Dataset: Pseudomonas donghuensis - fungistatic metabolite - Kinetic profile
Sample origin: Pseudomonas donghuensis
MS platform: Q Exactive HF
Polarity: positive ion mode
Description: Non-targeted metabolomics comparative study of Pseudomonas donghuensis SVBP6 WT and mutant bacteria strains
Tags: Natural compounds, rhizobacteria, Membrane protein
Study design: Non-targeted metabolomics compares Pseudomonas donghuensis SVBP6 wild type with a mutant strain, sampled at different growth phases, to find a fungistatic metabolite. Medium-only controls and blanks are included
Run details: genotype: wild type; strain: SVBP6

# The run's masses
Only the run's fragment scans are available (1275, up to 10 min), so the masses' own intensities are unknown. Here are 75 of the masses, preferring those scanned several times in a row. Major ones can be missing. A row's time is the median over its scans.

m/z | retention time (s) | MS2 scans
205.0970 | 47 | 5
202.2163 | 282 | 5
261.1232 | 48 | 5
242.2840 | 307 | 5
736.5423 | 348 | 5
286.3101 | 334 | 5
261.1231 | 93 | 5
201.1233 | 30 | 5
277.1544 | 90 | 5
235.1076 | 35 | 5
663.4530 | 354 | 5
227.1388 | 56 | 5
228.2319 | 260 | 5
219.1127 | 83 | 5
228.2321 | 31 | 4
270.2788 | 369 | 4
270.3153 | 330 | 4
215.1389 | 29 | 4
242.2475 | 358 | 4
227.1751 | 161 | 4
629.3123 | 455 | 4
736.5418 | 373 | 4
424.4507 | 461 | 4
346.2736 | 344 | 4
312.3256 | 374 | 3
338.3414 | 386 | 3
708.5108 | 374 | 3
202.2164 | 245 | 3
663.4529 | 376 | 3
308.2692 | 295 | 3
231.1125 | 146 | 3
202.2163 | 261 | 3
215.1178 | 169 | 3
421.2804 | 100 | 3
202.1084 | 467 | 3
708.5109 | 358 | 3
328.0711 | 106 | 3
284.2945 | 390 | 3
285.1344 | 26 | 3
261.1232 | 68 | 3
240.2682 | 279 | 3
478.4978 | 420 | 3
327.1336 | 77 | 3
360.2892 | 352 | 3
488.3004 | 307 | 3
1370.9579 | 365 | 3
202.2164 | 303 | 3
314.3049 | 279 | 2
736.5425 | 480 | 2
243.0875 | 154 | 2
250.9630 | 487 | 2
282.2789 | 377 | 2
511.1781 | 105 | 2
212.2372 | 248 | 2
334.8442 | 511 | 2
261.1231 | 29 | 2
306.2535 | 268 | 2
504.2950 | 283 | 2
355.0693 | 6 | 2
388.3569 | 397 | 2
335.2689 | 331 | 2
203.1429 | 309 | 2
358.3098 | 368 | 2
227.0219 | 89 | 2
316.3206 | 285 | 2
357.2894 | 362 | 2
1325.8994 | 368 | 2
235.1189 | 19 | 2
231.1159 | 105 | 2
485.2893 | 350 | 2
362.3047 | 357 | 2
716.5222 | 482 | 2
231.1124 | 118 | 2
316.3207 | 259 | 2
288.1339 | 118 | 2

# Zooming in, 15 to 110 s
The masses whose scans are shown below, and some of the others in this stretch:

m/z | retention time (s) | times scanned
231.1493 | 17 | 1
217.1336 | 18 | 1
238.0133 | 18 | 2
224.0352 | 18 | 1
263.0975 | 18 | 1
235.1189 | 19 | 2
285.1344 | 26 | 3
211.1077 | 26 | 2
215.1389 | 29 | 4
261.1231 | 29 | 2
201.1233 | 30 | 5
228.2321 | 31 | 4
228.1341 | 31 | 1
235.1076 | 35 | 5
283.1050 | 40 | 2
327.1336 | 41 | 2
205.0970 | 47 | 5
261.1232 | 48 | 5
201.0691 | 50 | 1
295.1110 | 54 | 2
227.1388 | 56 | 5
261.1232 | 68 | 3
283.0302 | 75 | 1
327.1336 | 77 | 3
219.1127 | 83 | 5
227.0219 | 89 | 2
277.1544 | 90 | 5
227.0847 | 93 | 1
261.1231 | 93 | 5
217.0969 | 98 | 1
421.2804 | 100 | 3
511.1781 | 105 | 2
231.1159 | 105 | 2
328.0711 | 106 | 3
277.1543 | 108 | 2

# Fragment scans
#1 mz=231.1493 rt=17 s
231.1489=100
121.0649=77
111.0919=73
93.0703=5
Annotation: Composition C14H19N2O+; not identified further.
Peak formulas, by exact mass: 231.1489: C14H19N2O+ (precursor) | 121.0649: C8H9O+ | 111.0919: C6H11N2+ | 93.0703: C7H9+

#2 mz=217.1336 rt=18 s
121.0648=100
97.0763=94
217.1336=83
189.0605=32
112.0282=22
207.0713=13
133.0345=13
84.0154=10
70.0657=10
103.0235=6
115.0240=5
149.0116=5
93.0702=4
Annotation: Composition C13H17N2O+; not identified further.
Peak formulas, by exact mass: 217.1336: C13H17N2O+ (precursor) | 121.0648: C8H9O+ | 97.0763: C5H9N2+ | 93.0702: C7H9+ | 70.0657: C4H8N+

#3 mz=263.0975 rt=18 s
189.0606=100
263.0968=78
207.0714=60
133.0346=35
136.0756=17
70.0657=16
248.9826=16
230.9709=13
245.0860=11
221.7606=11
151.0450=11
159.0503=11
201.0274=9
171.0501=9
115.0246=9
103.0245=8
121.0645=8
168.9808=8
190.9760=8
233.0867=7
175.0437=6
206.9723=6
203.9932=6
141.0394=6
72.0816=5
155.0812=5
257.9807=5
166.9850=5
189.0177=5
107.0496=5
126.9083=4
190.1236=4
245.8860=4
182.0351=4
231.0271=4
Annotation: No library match. No confident formula. Small ions: 136.0756 C8H10NO+. Often a marker: 136.0756 (tyrosine immonium); isomers are possible.

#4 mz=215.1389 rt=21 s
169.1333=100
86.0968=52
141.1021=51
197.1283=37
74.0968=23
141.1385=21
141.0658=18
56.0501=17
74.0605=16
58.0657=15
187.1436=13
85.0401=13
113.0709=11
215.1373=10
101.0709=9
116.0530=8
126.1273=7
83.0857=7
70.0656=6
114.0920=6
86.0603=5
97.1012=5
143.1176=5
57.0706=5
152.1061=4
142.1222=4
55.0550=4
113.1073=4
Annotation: Likely formula C10H18N2O3 ([M+H]+, ion C10H19N2O3+).
Peak formulas, by exact mass: 215.1373: C10H19N2O3+ (precursor) | 197.1283: C10H17N2O2+ | 187.1436: C9H19N2O2+ | 169.1333: C9H17N2O+ | 152.1061: C9H14NO+ | 143.1176: C7H15N2O+ | 142.1222: C8H16NO+ | 141.1385: C8H17N2+ | 141.1021: C7H13N2O+ | 141.0658: C6H9N2O2+ | 126.1273: C8H16N+ | 114.0920: C6H12NO+ | 113.1073: C6H13N2+ | 113.0709: C5H9N2O+ | 101.0709: C4H9N2O+ | 97.1012: C7H13+ | 86.0968: C5H12N+ | 86.0603: C4H8NO+ | 85.0401: C3H5N2O+ | 83.0857: C6H11+ | 74.0968: C4H12N+ | 74.0605: C3H8NO+ | 70.0656: C4H8N+ | 58.0657: C3H8N+ | 57.0706: C4H9+ | 56.0501: C3H6N+ | 55.0550: C4H7+
Chance of each structure for C10H18N2O3 [M+H]+: CC(C)CC1NC(=O)C(C(C)O)NC1=O 0.20 | 3-butan-2-yl-6-(1-hydroxyethyl)piperazine-2,5-dione, CCC(C)C1NC(=O)C(C(C)O)NC1=O (in silico) 0.08 | not listed 0.72

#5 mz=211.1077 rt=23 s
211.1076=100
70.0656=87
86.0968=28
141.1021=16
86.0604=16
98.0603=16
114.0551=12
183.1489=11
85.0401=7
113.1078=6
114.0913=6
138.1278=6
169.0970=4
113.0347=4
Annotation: Composition C10H15N2O3+; not identified further. Likely class: Carboxylic acids and derivatives.
Peak formulas, by exact mass: 211.1076: C10H15N2O3+ (precursor) | 169.0970: C8H13N2O2+ | 141.1021: C7H13N2O+ | 114.0913: C6H12NO+ | 114.0551: C5H8NO2+ | 113.1078: C6H13N2+ | 113.0347: C4H5N2O2+ | 98.0603: C5H8NO+ | 86.0968: C5H12N+ | 86.0604: C4H8NO+ | 85.0401: C3H5N2O+ | 70.0656: C4H8N+

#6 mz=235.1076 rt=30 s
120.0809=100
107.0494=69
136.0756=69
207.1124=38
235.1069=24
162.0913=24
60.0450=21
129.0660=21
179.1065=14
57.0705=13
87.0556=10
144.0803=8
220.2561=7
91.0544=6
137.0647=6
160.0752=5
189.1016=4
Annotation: Likely formula C12H14N2O3 ([M+H]+, ion C12H15N2O3+). Likely class: Carboxylic acids and derivatives.
Peak formulas, by exact mass: 235.1069: C12H15N2O3+ (precursor) | 207.1124: C11H15N2O2+ | 189.1016: C11H13N2O+ | 179.1065: C11H15O2+ | 162.0913: C10H12NO+ | 160.0752: C10H10NO+ | 144.0803: C10H10N+ | 136.0756: C8H10NO+ | 129.0660: C5H9N2O2+ | 120.0809: C8H10N+ | 107.0494: C7H7O+ | 91.0544: C7H7+ | 87.0556: C3H7N2O+ | 60.0450: C2H6NO+ | 57.0705: C4H9+
Chance of each structure: CYCLO(-PHE-SER), O=C1NC(Cc2ccccc2)C(=O)NC1CO as [M+H]+ 0.39 | cyclo(L-Tyr-Ala), CC1NC(=O)C(Cc2ccc(O)cc2)NC1=O as [M+H]+ 0.04 | Ser-phe, NC(CO)C(=O)NC(Cc1ccccc1)C(=O)O as [M+H-H2O]+ 0.04 | not listed 0.53

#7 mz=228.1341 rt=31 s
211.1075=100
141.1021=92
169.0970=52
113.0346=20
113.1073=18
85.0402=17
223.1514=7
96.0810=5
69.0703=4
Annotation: Likely formula C10H17N3O3 ([M+H]+, ion C10H18N3O3+). Likely class: Carboxylic acids and derivatives.
Peak formulas, by exact mass: 211.1075: C10H15N2O3+ | 169.0970: C8H13N2O2+ | 141.1021: C7H13N2O+ | 113.1073: C6H13N2+ | 113.0346: C4H5N2O2+ | 96.0810: C6H10N+ | 85.0402: C3H5N2O+ | 69.0703: C5H9+
Chance of each structure for C10H17N3O3 [M+H]+: Cordycedipeptide A, CCC(C)C1NC(=O)C(CC(N)=O)NC1=O 0.39 | CC(C)CC1NC(=O)C(CC(N)=O)NC1=O 0.20 | not listed 0.41

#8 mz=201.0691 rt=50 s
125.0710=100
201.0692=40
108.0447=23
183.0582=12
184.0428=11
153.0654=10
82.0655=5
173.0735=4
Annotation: Composition C8H13N2O2S+; not identified further.
Peak formulas, by exact mass: 201.0692: C8H13N2O2S+ (precursor) | 184.0428: C8H10NO2S+ | 183.0582: C8H11N2OS+ | 173.0735: C7H13N2OS+ | 153.0654: C7H9N2O2+ | 125.0710: C6H9N2O+ | 108.0447: C6H6NO+ | 82.0655: C5H8N+

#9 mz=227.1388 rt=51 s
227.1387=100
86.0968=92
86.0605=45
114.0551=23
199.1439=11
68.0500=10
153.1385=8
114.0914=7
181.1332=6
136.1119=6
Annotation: Likely formula C11H18N2O3 ([M+H]+, ion C11H19N2O3+). Likely class: Carboxylic acids and derivatives.
Peak formulas, by exact mass: 227.1387: C11H19N2O3+ (precursor) | 199.1439: C10H19N2O2+ | 181.1332: C10H17N2O+ | 153.1385: C9H17N2+ | 136.1119: C9H14N+ | 114.0914: C6H12NO+ | 114.0551: C5H8NO2+ | 86.0968: C5H12N+ | 86.0605: C4H8NO+ | 68.0500: C4H6N+
Chance of each structure for C11H18N2O3 [M+H]+: CC(C)CC1NC(=O)C2C(O)CCN2C1=O 0.27 | cyclo(L-Leu-L-4-Hyp), CC(C)CC1NC(=O)C2CC(O)CN2C1=O 0.12 | cyclo(2-Hydroxy-Pro-Leu), CC(C)CC1NC(=O)C2(O)CCCN2C1=O 0.09 | CCC(C)C1NC(=O)C2C(O)CCN2C1=O 0.06 | CC(C)CC1N=C(O)C2CCC(O)N2C1=O 0.06 | not listed 0.40

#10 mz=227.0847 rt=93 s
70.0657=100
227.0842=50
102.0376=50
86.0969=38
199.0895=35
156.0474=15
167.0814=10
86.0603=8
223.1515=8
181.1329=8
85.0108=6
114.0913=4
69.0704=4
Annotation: Likely formula C10H14N2O2S ([M+H]+, ion C10H15N2O2S+). Likely class: Carboxylic acids and derivatives.
Peak formulas, by exact mass: 227.0842: C10H15N2O2S+ (precursor) | 199.0895: C9H15N2OS+ | 167.0814: C8H11N2O2+ | 156.0474: C7H10NOS+ | 114.0913: C6H12NO+ | 102.0376: C4H8NS+ | 86.0969: C5H12N+ | 86.0603: C4H8NO+ | 85.0108: C4H5S+ | 70.0657: C4H8N+ | 69.0704: C5H9+
Chance of each structure for C10H14N2O2S [M+H]+: 5-sulfanyl-1,7-diazatricyclo[7.3.0.03,7]dodecane-2,8-dione, O=C1C2CC(S)CN2C(=O)C2CCCN12 0.11 | O=C1C2CSCCN2C(=O)C2CCCN12 (in silico) 0.08 | CC1SCC2C(=O)N3CCCC3C(=O)N12 (in silico) 0.04 | not listed 0.77

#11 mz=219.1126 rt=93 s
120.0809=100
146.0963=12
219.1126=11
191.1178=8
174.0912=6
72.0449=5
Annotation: Composition C12H15N2O2+; not identified further. Likely class: Carboxylic acids and derivatives.
Peak formulas, by exact mass: 219.1126: C12H15N2O2+ (precursor) | 191.1178: C11H15N2O+ | 174.0912: C11H12NO+ | 146.0963: C10H12N+ | 120.0809: C8H10N+ | 72.0449: C3H6NO+
Chance of each structure for C12H14N2O2 [M+H]+: Cyclo(L-Phe-Ala), CC1NC(=O)C(Cc2ccccc2)NC1=O 0.46 | not listed 0.54

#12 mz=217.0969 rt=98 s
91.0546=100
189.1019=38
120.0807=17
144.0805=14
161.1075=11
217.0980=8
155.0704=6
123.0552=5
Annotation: Composition C12H13N2O2+; not identified further.
Peak formulas, by exact mass: 217.0980: C12H13N2O2+ (precursor) | 189.1019: C11H13N2O+ | 161.1075: C10H13N2+ | 144.0805: C10H10N+ | 123.0552: C6H7N2O+ | 120.0807: C8H10N+ | 91.0546: C7H7+

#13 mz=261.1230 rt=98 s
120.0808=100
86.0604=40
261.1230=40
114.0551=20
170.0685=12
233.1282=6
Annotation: Tentative: cyclo(Phe-4-Hyp) (C14H16N2O3, [M+H]+), O=C1NC(Cc2ccccc2)C(=O)N2CC(O)CC12, or a close isomer. The isomer cyclo(-L-Phe-D-6-Hyp) (O=C1C(Cc2ccccc2)NC(=O)C2(O)CCCN12) fits about as well. Class: Carboxylic acids and derivatives.
Peak formulas, by exact mass: 261.1230: C14H17N2O3+ (precursor) | 233.1282: C13H17N2O2+ | 170.0685: C7H10N2O3+• | 120.0808: C8H10N+ | 114.0551: C5H8NO2+

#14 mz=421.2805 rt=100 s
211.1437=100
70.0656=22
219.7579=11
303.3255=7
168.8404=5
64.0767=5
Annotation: Composition C22H37N4O4+; not identified further.
Peak formulas, by exact mass: 211.1437: C11H19N2O2+ | 70.0656: C4H8N+

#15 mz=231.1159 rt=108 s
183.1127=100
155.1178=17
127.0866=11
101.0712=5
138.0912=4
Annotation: Composition C10H19N2O2S+; not identified further. Likely class: Carboximidic acids and derivatives.
Peak formulas, by exact mass: 183.1127: C9H15N2O2+ | 155.1178: C8H15N2O+ | 138.0912: C8H12NO+ | 127.0866: C6H11N2O+ | 101.0712: C4H9N2O+

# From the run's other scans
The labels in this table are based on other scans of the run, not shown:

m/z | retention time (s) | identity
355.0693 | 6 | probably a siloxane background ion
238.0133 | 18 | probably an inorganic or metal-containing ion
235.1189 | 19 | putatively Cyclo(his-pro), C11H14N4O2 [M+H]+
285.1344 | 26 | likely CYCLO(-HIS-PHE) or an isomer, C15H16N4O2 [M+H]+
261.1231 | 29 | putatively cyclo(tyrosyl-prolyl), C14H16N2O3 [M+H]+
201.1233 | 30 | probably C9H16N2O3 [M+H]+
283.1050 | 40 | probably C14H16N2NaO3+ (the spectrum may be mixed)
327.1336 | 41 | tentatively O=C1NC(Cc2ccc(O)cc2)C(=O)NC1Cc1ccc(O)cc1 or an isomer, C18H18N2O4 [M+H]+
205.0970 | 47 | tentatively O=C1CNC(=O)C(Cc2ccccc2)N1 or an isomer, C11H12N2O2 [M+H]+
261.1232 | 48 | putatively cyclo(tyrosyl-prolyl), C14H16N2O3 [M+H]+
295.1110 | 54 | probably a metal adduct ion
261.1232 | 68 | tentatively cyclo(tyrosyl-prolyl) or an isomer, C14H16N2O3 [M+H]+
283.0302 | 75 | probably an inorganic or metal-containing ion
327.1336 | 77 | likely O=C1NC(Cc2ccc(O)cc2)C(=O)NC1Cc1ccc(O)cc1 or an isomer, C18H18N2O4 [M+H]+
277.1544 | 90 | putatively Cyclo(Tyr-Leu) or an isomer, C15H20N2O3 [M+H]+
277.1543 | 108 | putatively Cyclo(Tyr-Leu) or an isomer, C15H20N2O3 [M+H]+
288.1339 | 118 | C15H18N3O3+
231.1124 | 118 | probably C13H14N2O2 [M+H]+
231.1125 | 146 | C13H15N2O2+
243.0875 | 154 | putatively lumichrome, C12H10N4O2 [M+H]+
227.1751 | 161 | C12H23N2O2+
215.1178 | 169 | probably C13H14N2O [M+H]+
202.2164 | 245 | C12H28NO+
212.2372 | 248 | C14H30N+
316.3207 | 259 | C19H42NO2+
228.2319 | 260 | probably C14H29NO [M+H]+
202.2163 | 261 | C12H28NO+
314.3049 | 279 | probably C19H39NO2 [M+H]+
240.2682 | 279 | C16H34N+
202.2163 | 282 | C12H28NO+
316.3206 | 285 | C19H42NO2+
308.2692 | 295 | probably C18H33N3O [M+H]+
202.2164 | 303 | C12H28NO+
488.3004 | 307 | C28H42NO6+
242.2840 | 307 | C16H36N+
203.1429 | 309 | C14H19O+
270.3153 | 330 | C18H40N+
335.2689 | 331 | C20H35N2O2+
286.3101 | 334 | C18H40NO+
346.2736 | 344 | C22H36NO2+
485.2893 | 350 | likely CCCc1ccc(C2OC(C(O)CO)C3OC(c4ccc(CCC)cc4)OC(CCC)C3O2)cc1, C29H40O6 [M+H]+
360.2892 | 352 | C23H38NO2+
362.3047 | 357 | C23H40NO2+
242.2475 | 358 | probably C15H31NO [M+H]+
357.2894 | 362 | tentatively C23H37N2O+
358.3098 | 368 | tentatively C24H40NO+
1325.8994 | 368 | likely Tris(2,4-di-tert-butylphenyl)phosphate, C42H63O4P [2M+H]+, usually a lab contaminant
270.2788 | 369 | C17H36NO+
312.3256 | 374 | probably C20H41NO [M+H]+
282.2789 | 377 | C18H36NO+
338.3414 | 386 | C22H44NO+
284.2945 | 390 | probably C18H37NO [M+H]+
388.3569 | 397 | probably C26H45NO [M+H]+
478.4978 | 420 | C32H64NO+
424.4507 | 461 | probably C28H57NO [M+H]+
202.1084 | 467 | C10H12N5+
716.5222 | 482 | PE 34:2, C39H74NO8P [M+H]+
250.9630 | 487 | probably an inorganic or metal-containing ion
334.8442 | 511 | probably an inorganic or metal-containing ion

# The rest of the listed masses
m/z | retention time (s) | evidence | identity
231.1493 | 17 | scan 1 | C14H19N2O+
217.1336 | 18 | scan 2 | C13H17N2O+
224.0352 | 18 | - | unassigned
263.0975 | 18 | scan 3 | unassigned
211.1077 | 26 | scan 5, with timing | probably [M+H-NH3]+ of the molecule that gives 228.1341 (C10H17N3O3)
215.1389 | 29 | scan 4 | probably C10H18N2O3 [M+H]+
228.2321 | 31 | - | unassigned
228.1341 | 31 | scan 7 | probably C10H17N3O3 [M+H]+
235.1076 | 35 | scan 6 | probably C12H14N2O3 [M+H]+
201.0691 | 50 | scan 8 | C8H13N2O2S+
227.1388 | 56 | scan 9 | probably C11H18N2O3 [M+H]+
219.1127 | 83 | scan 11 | C12H15N2O2+
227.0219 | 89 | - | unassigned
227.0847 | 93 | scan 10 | probably C10H14N2O2S [M+H]+
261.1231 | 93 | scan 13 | tentatively cyclo(Phe-4-Hyp) or an isomer, C14H16N2O3 [M+H]+
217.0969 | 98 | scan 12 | C12H13N2O2+
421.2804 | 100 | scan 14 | C22H37N4O4+
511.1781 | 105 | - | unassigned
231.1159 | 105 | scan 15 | C10H19N2O2S+
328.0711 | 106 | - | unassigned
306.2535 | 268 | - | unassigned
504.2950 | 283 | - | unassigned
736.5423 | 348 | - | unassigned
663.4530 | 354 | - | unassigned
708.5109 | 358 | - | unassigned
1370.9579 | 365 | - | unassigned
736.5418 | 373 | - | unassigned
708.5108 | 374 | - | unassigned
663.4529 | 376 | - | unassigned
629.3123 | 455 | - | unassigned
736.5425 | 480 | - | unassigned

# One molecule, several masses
- At 31 s, 2 masses probably come from one molecule, C10H17N3O3: 228.1341 [M+H]+ and 211.1077 [M+H-NH3]+.